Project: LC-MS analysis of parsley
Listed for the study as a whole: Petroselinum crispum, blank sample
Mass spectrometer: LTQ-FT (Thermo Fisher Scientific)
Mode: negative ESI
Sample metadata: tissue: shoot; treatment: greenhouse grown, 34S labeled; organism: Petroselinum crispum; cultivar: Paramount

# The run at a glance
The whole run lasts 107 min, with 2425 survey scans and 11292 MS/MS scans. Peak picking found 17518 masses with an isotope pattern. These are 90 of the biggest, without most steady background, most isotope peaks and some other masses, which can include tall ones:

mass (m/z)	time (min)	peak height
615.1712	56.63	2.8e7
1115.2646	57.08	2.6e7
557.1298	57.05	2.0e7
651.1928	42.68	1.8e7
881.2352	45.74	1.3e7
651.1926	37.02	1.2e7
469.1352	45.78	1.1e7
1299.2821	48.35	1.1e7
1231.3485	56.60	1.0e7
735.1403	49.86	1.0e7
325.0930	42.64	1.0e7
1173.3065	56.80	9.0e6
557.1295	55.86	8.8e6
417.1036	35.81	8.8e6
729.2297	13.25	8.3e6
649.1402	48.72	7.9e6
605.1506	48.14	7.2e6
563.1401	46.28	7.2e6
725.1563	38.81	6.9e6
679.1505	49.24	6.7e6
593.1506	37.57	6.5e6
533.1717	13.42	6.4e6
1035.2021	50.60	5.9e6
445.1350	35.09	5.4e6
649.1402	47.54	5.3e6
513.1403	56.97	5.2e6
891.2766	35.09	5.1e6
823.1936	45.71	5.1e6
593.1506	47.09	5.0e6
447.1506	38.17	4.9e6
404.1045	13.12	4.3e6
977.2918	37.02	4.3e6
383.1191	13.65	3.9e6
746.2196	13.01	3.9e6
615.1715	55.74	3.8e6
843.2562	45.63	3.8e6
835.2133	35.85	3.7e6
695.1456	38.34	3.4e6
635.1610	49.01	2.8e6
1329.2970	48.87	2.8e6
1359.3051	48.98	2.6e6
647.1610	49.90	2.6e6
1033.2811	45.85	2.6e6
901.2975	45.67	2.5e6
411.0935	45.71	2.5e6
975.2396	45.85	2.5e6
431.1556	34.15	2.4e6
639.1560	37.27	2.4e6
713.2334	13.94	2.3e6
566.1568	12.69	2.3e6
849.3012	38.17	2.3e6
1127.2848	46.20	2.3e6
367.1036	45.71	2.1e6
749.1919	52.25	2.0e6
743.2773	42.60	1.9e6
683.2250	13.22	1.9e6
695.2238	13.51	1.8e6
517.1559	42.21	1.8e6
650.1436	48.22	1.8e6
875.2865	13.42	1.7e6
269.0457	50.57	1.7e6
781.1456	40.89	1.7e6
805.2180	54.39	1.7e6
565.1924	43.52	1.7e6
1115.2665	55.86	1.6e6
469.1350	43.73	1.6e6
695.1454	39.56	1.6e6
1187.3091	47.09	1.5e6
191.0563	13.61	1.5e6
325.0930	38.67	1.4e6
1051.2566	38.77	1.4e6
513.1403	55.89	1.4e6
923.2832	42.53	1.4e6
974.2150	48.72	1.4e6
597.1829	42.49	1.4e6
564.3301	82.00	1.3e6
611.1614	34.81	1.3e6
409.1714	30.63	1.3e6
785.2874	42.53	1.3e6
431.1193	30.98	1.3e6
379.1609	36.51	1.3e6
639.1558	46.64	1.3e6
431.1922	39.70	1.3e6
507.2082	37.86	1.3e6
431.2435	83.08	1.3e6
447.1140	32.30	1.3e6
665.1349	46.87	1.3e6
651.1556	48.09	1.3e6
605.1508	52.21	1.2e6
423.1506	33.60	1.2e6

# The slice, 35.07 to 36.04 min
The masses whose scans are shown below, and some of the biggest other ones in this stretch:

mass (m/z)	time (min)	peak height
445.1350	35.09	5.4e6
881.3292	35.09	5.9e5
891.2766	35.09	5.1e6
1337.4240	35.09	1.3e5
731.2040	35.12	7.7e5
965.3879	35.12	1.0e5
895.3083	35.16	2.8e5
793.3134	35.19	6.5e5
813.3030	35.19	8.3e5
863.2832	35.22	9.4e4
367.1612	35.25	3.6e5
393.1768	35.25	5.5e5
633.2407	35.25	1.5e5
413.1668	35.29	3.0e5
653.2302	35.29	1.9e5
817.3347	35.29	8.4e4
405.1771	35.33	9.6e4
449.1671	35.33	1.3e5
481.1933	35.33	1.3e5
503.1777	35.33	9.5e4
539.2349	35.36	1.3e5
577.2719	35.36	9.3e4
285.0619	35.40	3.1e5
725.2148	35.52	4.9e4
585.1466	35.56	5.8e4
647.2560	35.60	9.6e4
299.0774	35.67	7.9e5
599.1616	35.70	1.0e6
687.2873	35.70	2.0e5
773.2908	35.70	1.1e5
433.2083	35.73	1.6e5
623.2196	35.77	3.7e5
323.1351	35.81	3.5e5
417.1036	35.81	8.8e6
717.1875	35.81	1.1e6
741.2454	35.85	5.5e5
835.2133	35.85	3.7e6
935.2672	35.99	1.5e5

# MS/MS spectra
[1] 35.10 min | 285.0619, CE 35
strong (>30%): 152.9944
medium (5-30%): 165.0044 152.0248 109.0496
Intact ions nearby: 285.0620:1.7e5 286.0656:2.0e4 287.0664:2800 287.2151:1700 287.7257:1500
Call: Candidate ion formulas, none certain: C13H9N4O4- 0.13. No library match.

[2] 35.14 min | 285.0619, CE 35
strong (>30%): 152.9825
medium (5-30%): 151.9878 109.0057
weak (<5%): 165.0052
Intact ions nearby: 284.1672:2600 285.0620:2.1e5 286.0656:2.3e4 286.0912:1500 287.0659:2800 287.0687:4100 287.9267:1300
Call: Ion formula probably C12H13O8-.

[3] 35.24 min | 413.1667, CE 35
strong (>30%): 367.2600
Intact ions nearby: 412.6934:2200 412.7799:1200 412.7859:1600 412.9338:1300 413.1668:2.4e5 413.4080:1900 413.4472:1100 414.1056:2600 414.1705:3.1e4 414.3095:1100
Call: Composition C16H29O12-; not identified further. Another ion of the same compound would help confirm this. Some main peaks are unassigned, so the spectrum may be mixed.

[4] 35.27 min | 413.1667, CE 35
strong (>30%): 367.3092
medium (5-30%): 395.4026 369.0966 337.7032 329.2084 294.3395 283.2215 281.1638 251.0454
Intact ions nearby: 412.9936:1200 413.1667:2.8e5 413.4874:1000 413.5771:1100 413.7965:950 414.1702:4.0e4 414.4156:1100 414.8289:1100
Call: Composition C16H29O12-; not identified further. Another ion of the same compound would help confirm this. Some main peaks are unassigned, so the spectrum may be mixed.

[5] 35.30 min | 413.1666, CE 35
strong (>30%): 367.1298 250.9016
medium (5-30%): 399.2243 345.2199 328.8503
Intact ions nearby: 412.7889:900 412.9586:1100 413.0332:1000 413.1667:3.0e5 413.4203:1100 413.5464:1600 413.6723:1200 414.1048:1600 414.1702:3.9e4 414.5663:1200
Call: Composition C16H29O12-; not identified further. Another ion of the same compound would help confirm this. Some main peaks are unassigned, so the spectrum may be mixed.

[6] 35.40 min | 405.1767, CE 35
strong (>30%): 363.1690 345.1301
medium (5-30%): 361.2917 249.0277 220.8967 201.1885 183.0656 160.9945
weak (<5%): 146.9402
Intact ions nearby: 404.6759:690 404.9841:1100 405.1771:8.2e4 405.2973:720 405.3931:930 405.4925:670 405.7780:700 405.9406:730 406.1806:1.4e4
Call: Ion formula probably C18H29O10-. Some main peaks are unassigned, so the spectrum may be mixed.

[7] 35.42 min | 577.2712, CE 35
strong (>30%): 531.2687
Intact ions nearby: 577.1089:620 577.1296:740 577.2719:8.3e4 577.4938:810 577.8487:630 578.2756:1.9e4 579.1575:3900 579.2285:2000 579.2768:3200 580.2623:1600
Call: Ion formula probably C36H37N2O5-. A better scan would help confirm this.

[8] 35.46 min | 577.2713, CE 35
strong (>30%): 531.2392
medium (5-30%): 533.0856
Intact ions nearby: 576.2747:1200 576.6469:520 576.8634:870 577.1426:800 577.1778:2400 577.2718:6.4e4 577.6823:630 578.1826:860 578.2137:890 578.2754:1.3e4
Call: Tentatively 2-Anilino-3-methyl-6-(dibutylamino)fluoran, CCCCN(CCCC)c1ccc2c(c1)Oc1cc(C)c(Nc3ccccc3)cc1C21OC(=O)c2ccccc21 (C35H36N2O3, [M+HCOO]-). A better scan would help confirm this.
Peak assignments:
  531.2392: C35H33NO4-•
Ranked candidates for C35H36N2O3 [M+HCOO]-:
  2-Anilino-3-methyl-6-(dibutylamino)fluoran, CCCCN(CCCC)c1ccc2c(c1)Oc1cc(C)c(Nc3ccccc3)cc1C21OC(=O)c2ccccc21: 59%
  none of these: 41%

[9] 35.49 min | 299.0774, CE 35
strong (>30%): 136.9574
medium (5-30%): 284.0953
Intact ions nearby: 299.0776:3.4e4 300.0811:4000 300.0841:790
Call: Composition C13H15O8-; not identified further. A better scan would help confirm this. Some main peaks are unassigned, so the spectrum may be mixed.

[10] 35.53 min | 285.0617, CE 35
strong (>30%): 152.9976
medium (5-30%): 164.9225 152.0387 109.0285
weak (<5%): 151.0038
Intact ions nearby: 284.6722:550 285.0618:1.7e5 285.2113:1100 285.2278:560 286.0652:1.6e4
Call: Composition C12H13O8-; not identified further. A better scan would help confirm this. Some main peaks are unassigned, so the spectrum may be mixed.

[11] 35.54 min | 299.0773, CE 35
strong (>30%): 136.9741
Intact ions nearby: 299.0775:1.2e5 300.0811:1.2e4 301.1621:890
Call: Composition C13H15O8-; not identified further. A better scan would help confirm this.

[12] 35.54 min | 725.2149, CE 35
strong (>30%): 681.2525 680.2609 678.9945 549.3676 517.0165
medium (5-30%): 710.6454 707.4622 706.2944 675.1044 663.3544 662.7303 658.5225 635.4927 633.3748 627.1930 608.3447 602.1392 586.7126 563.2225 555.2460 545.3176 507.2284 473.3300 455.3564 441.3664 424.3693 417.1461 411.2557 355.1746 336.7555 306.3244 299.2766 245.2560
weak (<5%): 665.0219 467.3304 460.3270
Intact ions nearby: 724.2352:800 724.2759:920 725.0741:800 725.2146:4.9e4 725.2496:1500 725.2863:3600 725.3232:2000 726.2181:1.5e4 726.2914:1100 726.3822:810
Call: Ion formula probably C30H45O16S2-. Some main peaks are unassigned, so the spectrum may be mixed.

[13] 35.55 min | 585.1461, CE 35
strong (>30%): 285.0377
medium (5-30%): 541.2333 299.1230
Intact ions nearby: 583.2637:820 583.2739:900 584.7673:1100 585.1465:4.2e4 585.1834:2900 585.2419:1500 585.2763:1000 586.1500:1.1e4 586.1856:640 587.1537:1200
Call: Candidate ion formulas, none certain: C33H24F3N2O3S- 0.26. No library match.

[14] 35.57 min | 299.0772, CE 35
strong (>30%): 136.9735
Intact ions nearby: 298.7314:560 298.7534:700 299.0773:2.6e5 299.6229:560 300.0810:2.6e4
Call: Ion formula probably C13H15O8-.

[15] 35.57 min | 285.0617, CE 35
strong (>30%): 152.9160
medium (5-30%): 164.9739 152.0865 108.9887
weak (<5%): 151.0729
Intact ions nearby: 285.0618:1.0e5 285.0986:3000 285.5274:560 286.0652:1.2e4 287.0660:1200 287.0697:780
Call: Composition C12H13O8-; not identified further. A better scan would help confirm this. Some main peaks are unassigned, so the spectrum may be mixed.

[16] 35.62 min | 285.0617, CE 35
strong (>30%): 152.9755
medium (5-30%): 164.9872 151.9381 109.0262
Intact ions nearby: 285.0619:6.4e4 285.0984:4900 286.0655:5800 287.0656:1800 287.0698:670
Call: Composition C12H13O8-; not identified further. A better scan would help confirm this. Some main peaks are unassigned, so the spectrum may be mixed.

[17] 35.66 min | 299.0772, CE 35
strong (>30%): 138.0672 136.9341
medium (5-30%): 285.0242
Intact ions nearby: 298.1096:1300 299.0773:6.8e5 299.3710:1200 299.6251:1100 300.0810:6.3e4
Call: Composition C13H15O8-; not identified further. A better scan would help confirm this.

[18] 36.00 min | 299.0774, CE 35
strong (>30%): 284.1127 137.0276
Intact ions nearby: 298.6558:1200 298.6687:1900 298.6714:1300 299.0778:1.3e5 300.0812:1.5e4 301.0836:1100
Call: Ion C13H15O8-, likely [M-H]- of C13H16O8; structure open. Some main peaks are unassigned, so the spectrum may be mixed.

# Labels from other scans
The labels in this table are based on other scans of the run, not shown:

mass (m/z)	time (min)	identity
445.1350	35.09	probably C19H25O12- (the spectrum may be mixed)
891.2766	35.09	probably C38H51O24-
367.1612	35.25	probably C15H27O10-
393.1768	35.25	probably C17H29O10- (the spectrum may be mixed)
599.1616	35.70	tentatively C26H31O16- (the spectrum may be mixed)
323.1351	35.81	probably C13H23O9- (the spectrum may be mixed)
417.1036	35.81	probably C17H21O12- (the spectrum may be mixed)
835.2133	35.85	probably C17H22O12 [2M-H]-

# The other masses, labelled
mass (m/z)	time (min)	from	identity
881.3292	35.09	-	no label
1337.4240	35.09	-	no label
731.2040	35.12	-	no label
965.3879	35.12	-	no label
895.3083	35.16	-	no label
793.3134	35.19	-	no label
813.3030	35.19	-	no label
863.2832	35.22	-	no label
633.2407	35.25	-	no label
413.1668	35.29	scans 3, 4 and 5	probably C16H29O12- (the spectrum may be mixed)
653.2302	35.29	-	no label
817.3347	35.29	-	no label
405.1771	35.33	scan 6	tentatively C18H29O10- (the spectrum may be mixed)
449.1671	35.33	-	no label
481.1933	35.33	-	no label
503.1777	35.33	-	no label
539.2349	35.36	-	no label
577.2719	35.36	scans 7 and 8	tentatively 2-Anilino-3-methyl-6-(dibutylamino)fluoran, C35H36N2O3 [M+HCOO]-, usually a lab contaminant
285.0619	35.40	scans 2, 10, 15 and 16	tentatively C12H13O8-
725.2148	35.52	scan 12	tentatively C30H45O16S2- (the spectrum may be mixed)
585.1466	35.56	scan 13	no label
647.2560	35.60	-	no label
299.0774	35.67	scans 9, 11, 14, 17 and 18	probably C13H16O8 [M-H]- (the spectrum may be mixed)
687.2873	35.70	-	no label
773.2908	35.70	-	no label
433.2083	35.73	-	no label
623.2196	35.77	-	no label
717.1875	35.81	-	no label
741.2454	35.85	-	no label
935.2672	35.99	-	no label